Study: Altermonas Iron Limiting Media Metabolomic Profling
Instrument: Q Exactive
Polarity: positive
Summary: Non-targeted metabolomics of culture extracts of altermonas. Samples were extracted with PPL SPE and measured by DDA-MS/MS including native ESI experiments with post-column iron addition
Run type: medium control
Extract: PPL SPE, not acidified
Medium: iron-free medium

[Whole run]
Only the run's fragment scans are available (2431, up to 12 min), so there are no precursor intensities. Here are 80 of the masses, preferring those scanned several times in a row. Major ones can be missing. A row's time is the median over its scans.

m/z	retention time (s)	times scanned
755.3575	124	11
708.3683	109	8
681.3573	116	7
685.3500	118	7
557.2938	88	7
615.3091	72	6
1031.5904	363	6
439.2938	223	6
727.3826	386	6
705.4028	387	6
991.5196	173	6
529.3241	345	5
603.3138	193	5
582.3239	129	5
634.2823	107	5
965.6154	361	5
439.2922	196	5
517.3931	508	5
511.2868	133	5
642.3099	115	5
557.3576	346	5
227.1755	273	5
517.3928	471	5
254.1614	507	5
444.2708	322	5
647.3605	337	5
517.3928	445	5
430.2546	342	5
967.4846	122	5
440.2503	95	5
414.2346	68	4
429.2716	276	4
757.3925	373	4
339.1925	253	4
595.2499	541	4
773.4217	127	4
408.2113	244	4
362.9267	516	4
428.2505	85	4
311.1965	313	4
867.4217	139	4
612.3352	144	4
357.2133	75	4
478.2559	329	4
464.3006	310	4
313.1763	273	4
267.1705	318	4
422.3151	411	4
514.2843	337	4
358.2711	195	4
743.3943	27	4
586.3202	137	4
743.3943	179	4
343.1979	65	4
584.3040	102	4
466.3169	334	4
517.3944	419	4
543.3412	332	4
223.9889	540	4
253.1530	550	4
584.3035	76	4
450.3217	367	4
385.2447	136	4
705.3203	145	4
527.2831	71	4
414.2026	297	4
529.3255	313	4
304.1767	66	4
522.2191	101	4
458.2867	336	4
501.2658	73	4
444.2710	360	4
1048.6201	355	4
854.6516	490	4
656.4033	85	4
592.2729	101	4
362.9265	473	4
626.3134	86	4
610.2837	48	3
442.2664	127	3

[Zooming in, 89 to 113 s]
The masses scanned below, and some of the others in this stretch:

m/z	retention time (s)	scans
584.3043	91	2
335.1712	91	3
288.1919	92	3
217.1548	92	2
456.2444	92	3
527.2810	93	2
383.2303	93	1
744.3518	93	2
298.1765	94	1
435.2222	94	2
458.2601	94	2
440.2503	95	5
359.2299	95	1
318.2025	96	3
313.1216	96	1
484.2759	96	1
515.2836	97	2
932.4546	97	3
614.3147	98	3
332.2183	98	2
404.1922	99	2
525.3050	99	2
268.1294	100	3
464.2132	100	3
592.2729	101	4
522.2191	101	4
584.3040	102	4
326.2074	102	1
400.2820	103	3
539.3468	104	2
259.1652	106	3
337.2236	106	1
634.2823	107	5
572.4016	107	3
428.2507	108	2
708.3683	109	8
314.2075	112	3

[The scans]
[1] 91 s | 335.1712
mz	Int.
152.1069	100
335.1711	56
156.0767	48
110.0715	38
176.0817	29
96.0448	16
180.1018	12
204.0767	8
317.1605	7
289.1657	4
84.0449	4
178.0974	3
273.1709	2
The ion is C16H23N4O4+. Confidence 0.99. Class: Carboxylic acids and derivatives.
Peak formulas, by exact mass: 335.1711 precursor; 317.1605 C16H21N4O3+ loss of H2O; 289.1657 C15H21N4O2+ loss of CH2O2; 204.0767 C10H10N3O2+ loss of C6H13NO2; 180.1018 C10H14NO2+ loss of C6H9N3O2; 176.0817 C9H10N3O+ loss of C7H13NO3; 156.0767 C6H10N3O2+ loss of C10H13NO2; 152.1069 C9H14NO+ loss of C7H9N3O3; 110.0715 C5H8N3+; 96.0448 C5H6NO+

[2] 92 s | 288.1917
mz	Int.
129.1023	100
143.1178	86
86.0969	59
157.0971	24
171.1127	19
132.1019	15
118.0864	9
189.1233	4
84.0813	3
Ion C13H26N3O4+, likely [M+H]+ of C13H25N3O4; structure open. Confidence 0.97.
Ranked candidates for C13H25N3O4 [M+H]+: Gly-Val-Leu, CC(C)CC(NC(=O)C(NC(=O)CN)C(C)C)C(=O)O, p=10%; Gly-Leu-Val, CC(C)CC(NC(=O)CN)C(=O)NC(C(=O)O)C(C)C, p=8%; Leu-Gly-Val, CC(C)CC(N)C(=O)NCC(=O)NC(C(=O)O)C(C)C, p=7%; Gly-Ile-Val, CCC(C)C(NC(=O)CN)C(=O)NC(C(=O)O)C(C)C, p=6%; Gly-Val-Ile, CCC(C)C(NC(=O)C(NC(=O)CN)C(C)C)C(=O)O, p=5%; other, p=64%
Peak formulas, by exact mass: 189.1233 C8H17N2O3+ loss of C5H9NO; 171.1127 C8H15N2O2+ loss of C5H11NO2; 157.0971 C7H13N2O2+ loss of C6H13NO2; 143.1178 C7H15N2O+ loss of C6H11NO3; 132.1019 C6H14NO2+ loss of C7H12N2O2; 129.1023 C6H13N2O+ loss of C7H13NO3; 118.0864 C5H12NO2+ loss of C8H14N2O2; 86.0969 C5H12N+

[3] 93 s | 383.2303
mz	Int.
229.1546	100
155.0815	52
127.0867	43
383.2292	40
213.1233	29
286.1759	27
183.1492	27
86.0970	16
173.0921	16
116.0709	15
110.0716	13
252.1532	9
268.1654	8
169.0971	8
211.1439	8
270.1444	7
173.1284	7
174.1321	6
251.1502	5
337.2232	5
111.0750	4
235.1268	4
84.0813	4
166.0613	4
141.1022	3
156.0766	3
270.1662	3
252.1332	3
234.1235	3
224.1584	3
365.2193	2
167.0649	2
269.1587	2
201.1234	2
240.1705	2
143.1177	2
Ion C18H31N4O5+, likely [M+H]+ of C18H30N4O5; structure open. Confidence 0.95. Class: Polypeptides.
Ranked candidates for C18H30N4O5 [M+H]+: CCC(C)C(NC(=O)C1CCCN1C(=O)CNC(=O)C1CCCN1)C(=O)O (in silico), p=9%; CC(C)CC(NC(=O)C1CCCN1C(=O)CNC(=O)C1CCCN1)C(=O)O (in silico), p=5%; other, p=86%
Peak formulas, by exact mass: 383.2292 precursor; 337.2232 C17H29N4O3+ loss of CH2O2; 286.1759 C13H24N3O4+ loss of C5H7NO; 270.1444 C12H20N3O4+ loss of C6H11NO; 268.1654 C13H22N3O3+ loss of C5H9NO2; 251.1502 C12H19N4O2+ loss of C6H12O3; 229.1546 C11H21N2O3+ loss of C7H10N2O2; 213.1233 C10H17N2O3+ loss of C8H14N2O2; 211.1439 C11H19N2O2+ loss of C7H12N2O3; 183.1492 C10H19N2O+; 173.1284 C8H17N2O2+; 173.0921 C7H13N2O3+; 169.0971 C8H13N2O2+; 155.0815 C7H11N2O2+; 127.0867 C6H11N2O+; 116.0709 C5H10NO2+; 110.0716 C5H8N3+; 86.0970 C5H12N+

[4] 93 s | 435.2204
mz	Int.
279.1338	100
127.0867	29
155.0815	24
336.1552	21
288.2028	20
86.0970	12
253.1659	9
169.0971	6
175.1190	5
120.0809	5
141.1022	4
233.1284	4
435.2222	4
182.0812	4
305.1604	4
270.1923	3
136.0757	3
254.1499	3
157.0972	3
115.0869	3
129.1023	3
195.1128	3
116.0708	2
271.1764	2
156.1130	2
Low-mass fragments fit 155.0815 C7H11N2O2+, 127.0867 C6H11N2O+, 120.0809 C8H10N+, 86.0970 C5H12N+. Tentative formulas, best first: C16H31N6O8+ 0.21.

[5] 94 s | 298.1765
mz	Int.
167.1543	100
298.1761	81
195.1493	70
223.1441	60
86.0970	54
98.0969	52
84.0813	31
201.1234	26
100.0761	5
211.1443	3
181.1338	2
Tentative composition C14H24N3O4+. Confidence 0.51.
Peak formulas, by exact mass: 298.1761 precursor; 223.1441 C12H19N2O2+ loss of C2H5NO2; 201.1234 C9H17N2O3+ loss of C5H7NO; 195.1493 C11H19N2O+ loss of C3H5NO3; 167.1543 C10H19N2+ loss of C4H5NO4; 100.0761 C5H10NO+ loss of C9H14N2O3; 98.0969 C6H12N+; 86.0970 C5H12N+; 84.0813 C5H10N+

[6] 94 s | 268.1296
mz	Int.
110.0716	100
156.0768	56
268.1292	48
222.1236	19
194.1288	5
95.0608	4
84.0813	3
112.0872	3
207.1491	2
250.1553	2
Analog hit: C4:0 N-Acyl Histidine | CCCC(=O)NC(Cc1c[nH]cn1)C(=O)O | [M+H]+ | delta +42.0106 | +C2H2O. So [M+H]+ of C12H17N3O4.
Peak formulas, by exact mass: 268.1292 precursor; 222.1236 C11H16N3O2+ loss of CH2O2; 156.0768 C6H10N3O2+ loss of C6H8O2; 112.0872 C5H10N3+ loss of C7H8O4; 110.0716 C5H8N3+ loss of C7H10O4; 95.0608 C5H7N2+ loss of C7H11NO4

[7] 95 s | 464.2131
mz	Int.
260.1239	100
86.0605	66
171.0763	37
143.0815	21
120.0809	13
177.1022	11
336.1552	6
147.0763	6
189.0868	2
Ion C21H30N5O7+, likely [M+H]+ of C21H29N5O7; structure open. Confidence 0.99. Class: Carboxylic acids and derivatives.
Ranked candidates for C21H29N5O7 [M+H]+: CC(NC(=O)CNC(=O)C1CC(O)CN1C(=O)C(Cc1ccccc1)NC(=O)CN)C(=O)O (in silico), p=22%; other, p=78%
Peak formulas, by exact mass: 336.1552 C16H22N3O5+ loss of C5H8N2O2; 260.1239 C10H18N3O5+; 177.1022 C10H13N2O+; 171.0763 C7H11N2O3+; 147.0763 C5H11N2O3+; 143.0815 C6H11N2O2+; 120.0809 C8H10N+; 86.0605 C4H8NO+

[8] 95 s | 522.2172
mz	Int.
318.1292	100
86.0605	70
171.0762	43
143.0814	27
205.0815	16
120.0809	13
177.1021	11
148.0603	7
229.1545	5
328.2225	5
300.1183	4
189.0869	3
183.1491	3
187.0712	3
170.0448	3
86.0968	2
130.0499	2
Ion C23H32N5O9+, likely [M+H]+ of C23H31N5O9; structure open. Confidence 0.99. Class: Carboxylic acids and derivatives.
Ranked candidates for C23H31N5O9 [M+H]+: NCC(=O)NC(Cc1ccccc1)C(=O)N1CC(O)CC1C(=O)NCC(=O)NC(CCC(=O)O)C(=O)O (in silico), p=20%; other, p=80%
Peak formulas, by exact mass: 318.1292 C12H20N3O7+; 229.1545 C11H21N2O3+; 205.0815 C7H13N2O5+; 177.1021 C10H13N2O+; 171.0762 C7H11N2O3+; 148.0603 C5H10NO4+; 143.0814 C6H11N2O2+; 120.0809 C8H10N+; 86.0605 C4H8NO+

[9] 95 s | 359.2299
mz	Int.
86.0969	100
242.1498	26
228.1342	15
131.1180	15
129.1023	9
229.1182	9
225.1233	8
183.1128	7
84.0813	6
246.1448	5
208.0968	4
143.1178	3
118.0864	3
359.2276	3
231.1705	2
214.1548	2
Ion C16H31N4O5+, likely [M+H]+ of C16H30N4O5; structure open. Confidence 0.99. Class: Carboxylic acids and derivatives.
Ranked candidates for C16H30N4O5 [M+H]+: Ile-Gln-Val, CCC(C)C(N)C(=O)NC(CCC(N)=O)C(=O)NC(C(=O)O)C(C)C, p=19%; Leu-Gln-Val, CC(C)CC(N)C(=O)NC(CCC(N)=O)C(=O)NC(C(=O)O)C(C)C, p=11%; other, p=70%
Peak formulas, by exact mass: 359.2276 precursor; 246.1448 C10H20N3O4+ loss of C6H11NO; 242.1498 C11H20N3O3+ loss of C5H11NO2; 229.1182 C10H17N2O4+ loss of C6H14N2O; 228.1342 C10H18N3O3+ loss of C6H13NO2; 225.1233 C11H17N2O3+ loss of C5H14N2O2; 183.1128 C9H15N2O2+ loss of C7H16N2O3; 131.1180 C6H15N2O+; 129.1023 C6H13N2O+; 86.0969 C5H12N+; 84.0813 C5H10N+

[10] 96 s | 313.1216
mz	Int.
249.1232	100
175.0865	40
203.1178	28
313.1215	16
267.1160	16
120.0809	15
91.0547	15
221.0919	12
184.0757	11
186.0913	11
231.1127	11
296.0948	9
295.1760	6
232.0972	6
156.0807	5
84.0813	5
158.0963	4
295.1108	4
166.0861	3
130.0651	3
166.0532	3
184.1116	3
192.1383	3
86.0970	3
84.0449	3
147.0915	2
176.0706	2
Ion C14H21N2O4S+, likely [M+H]+ of C14H20N2O4S; structure open. Confidence 0.97. Class: Carboxylic acids and derivatives.
Ranked candidates for C14H20N2O4S [M+H]+: CS(=O)CCC(N)C(=O)NC(Cc1ccccc1)C(=O)O (in silico), p=22%; other, p=78%
Peak formulas, by exact mass: 313.1215 precursor; 296.0948 C14H18NO4S+ loss of NH3; 295.1108 C14H19N2O3S+ loss of H2O; 267.1160 C13H19N2O2S+ loss of CH2O2; 249.1232 C13H17N2O3+ loss of CH4OS; 232.0972 C13H14NO3+; 231.1127 C13H15N2O2+; 221.0919 C11H13N2O3+ loss of C3H8OS; 203.1178 C12H15N2O+ loss of C2H6O3S; 186.0913 C12H12NO+; 184.0757 C12H10NO+; 175.0865 C10H11N2O+ loss of C4H10O3S; 158.0963 C11H12N+ loss of C3H9NO4S; 156.0807 C11H10N+; 120.0809 C8H10N+ loss of C6H11NO4S; 91.0547 C7H7+; 84.0813 C5H10N+

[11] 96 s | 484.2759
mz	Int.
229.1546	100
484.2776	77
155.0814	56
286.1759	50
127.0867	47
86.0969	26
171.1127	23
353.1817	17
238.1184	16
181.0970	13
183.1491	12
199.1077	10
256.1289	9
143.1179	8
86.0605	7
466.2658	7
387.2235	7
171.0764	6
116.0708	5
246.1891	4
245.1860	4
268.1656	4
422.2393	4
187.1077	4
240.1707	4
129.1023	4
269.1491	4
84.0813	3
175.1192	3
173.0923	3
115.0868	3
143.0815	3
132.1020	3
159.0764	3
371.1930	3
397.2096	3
Ion C22H38N5O7+, likely [M+H]+ of C22H37N5O7; structure open. Confidence 0.97. Class: Polypeptides.
Peak formulas, by exact mass: 484.2776 precursor; 466.2658 C22H36N5O6+ loss of H2O; 387.2235 C17H31N4O6+ loss of C5H7NO; 353.1817 C16H25N4O5+ loss of C6H13NO2; 286.1759 C13H24N3O4+ loss of C9H14N2O3; 268.1656 C13H22N3O3+; 256.1289 C11H18N3O4+; 245.1860 C12H25N2O3+; 238.1184 C11H16N3O3+; 229.1546 C11H21N2O3+; 199.1077 C9H15N2O3+; 183.1491 C10H19N2O+; 181.0970 C9H13N2O2+; 171.1127 C8H15N2O2+; 171.0764 C7H11N2O3+; 155.0814 C7H11N2O2+; 143.1179 C7H15N2O+; 127.0867 C6H11N2O+; 116.0708 C5H10NO2+; 86.0969 C5H12N+; 86.0605 C4H8NO+

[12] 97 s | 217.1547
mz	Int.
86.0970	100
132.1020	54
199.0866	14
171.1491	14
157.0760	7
Ion C10H21N2O3+, likely [M+H]+ of C10H20N2O3; structure open. Confidence 0.95. Class: Carboxylic acids and derivatives.
Ranked candidates for C10H20N2O3 [M+H]+: 4-methyl-2-(propan-2-ylcarbamoylamino)pentanoic acid, CC(C)CC(NC(=O)NC(C)C)C(=O)O, p=22%; 3-methyl-2-(propan-2-ylcarbamoylamino)pentanoic acid, CCC(C)C(NC(=O)NC(C)C)C(=O)O, p=12%; 4-methyl-2-[3-(methylamino)propanoylamino]pentanoic acid, CNCCC(=O)NC(CC(C)C)C(=O)O (in silico), p=4%; 4-methyl-2-(propylcarbamoylamino)pentanoic acid, CCCNC(=O)NC(CC(C)C)C(=O)O (in silico), p=3%; other, p=59%
Peak formulas, by exact mass: 171.1491 C9H19N2O+ loss of CH2O2; 132.1020 C6H14NO2+ loss of C4H7NO; 86.0970 C5H12N+ loss of C5H9NO3

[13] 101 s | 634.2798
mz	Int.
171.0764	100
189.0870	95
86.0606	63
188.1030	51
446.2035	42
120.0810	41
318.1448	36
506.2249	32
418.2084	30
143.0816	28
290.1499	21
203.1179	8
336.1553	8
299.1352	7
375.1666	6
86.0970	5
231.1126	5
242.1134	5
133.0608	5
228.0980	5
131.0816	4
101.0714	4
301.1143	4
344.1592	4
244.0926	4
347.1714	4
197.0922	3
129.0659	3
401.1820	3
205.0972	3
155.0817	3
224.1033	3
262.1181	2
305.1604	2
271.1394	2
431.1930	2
Ion C28H40N7O10+, likely [M+H]+ of C28H39N7O10; structure open. Confidence 0.96.
Peak formulas, by exact mass: 506.2249 C23H32N5O8+ loss of C5H8N2O2; 318.1448 C16H20N3O4+; 290.1499 C15H20N3O3+; 242.1134 C10H16N3O4+; 231.1126 C13H15N2O2+; 228.0980 C9H14N3O4+; 203.1179 C12H15N2O+; 189.0870 C7H13N2O4+; 188.1030 C7H14N3O3+; 171.0764 C7H11N2O3+; 143.0816 C6H11N2O2+; 133.0608 C4H9N2O3+; 131.0816 C5H11N2O2+; 120.0810 C8H10N+; 86.0970 C5H12N+; 86.0606 C4H8NO+

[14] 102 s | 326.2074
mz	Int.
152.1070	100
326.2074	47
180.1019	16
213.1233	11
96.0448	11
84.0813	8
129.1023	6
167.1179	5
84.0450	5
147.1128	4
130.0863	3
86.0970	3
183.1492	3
The ion is C16H28N3O4+. Confidence 0.96.
Ranked candidates for C16H27N3O4 [M+H]+: Leu-Pro-Pro, CC(C)CC(N)C(=O)N1CCCC1C(=O)N1CCCC1C(=O)O, p=15%; Ile-Pro-Pro, CCC(C)C(N)C(=O)N1CCCC1C(=O)N1CCCC1C(=O)O, p=6%; Pro-Ile-Pro, CCC(C)C(NC(=O)C1CCCN1)C(=O)N1CCCC1C(=O)O, p=4%; other, p=75%
Peak formulas, by exact mass: 326.2074 precursor; 213.1233 C10H17N2O3+ loss of C6H11NO; 180.1019 C10H14NO2+ loss of C6H14N2O2; 167.1179 C9H15N2O+ loss of C7H13NO3; 152.1070 C9H14NO+ loss of C7H14N2O3; 129.1023 C6H13N2O+ loss of C10H15NO3; 96.0448 C5H6NO+; 84.0813 C5H10N+; 84.0450 C4H6NO+

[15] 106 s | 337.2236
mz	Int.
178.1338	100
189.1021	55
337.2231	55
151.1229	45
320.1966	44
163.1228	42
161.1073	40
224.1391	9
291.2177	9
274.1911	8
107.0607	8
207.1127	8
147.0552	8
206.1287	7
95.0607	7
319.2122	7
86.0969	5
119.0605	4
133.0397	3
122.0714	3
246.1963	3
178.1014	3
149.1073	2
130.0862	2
Ion C17H29N4O3+, likely [M+H]+ of C17H28N4O3; structure open. Confidence 0.99. Class: Carboxylic acids and derivatives.
Peak formulas, by exact mass: 337.2231 precursor; 320.1966 C17H26N3O3+ loss of NH3; 319.2122 C17H27N4O2+ loss of H2O; 291.2177 C16H27N4O+ loss of CH2O2; 274.1911 C16H24N3O+ loss of CH5NO2; 224.1391 C11H18N3O2+ loss of C6H11NO; 207.1127 C11H15N2O2+ loss of C6H14N2O; 206.1287 C11H16N3O+ loss of C6H13NO2; 189.1021 C11H13N2O+ loss of C6H16N2O2; 178.1338 C10H16N3+ loss of C7H13NO3; 163.1228 C10H15N2+ loss of C7H14N2O3; 161.1073 C10H13N2+ loss of C7H16N2O3; 151.1229 C9H15N2+ loss of C8H14N2O3; 147.0552 C8H7N2O+ loss of C9H22N2O2; 107.0607 C6H7N2+; 95.0607 C5H7N2+; 86.0969 C5H12N+

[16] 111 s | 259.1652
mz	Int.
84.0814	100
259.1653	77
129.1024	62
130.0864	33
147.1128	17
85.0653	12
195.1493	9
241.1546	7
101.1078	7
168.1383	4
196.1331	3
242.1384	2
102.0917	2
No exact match. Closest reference: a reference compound, CCCC=CC(=O)NC(CCCCN)C(=O)O ([M+H]+ 243.1703), shifted by +15.9949 (+O). Ion C12H23N2O4+, neutral C12H22N2O4. Reads as an extra oxygen (hydroxylated or oxidized form). The formula is firmer than the structure.
Peak formulas, by exact mass: 259.1653 precursor; 242.1384 C12H20NO4+ loss of NH3; 241.1546 C12H21N2O3+ loss of H2O; 196.1331 C11H18NO2+ loss of CH5NO2; 147.1128 C6H15N2O2+ loss of C6H8O2; 130.0864 C6H12NO2+ loss of C6H11NO2; 129.1024 C6H13N2O+ loss of C6H10O3; 102.0917 C5H12NO+ loss of C7H11NO3; 101.1078 C5H13N2+ loss of C7H10O4; 85.0653 C5H9O+ loss of C7H14N2O3; 84.0814 C5H10N+ loss of C7H13NO4

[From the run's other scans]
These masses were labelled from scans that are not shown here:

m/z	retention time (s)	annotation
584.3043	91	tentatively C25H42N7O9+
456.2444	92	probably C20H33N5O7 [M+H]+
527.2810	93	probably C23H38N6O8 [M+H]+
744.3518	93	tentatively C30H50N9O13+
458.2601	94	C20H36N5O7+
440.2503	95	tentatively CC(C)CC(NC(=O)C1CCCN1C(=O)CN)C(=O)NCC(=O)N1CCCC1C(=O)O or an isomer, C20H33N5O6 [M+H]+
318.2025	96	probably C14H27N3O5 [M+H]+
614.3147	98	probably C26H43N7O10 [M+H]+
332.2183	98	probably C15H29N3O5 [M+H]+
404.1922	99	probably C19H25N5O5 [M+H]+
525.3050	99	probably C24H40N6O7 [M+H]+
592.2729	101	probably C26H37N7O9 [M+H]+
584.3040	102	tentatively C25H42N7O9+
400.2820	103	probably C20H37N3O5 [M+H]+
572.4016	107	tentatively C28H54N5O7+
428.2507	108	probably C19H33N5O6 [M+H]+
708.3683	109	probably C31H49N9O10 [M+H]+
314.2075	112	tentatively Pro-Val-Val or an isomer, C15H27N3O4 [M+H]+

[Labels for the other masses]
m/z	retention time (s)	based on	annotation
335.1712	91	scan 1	C16H23N4O4+
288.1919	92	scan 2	probably C13H25N3O4 [M+H]+
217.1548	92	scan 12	probably C10H20N2O3 [M+H]+
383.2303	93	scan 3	probably C18H30N4O5 [M+H]+
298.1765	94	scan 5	tentatively C14H24N3O4+
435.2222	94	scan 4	unknown
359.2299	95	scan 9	probably C16H30N4O5 [M+H]+
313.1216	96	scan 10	probably C14H20N2O4S [M+H]+
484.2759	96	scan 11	probably C22H37N5O7 [M+H]+
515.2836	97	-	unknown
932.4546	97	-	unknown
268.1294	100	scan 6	probably C12H17N3O4 [M+H]+
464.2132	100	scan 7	probably C21H29N5O7 [M+H]+
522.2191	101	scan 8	probably C23H31N5O9 [M+H]+
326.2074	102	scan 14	C16H28N3O4+
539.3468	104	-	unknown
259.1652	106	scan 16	probably C12H22N2O4 [M+H]+
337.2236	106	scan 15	probably C17H28N4O3 [M+H]+
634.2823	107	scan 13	probably C28H39N7O10 [M+H]+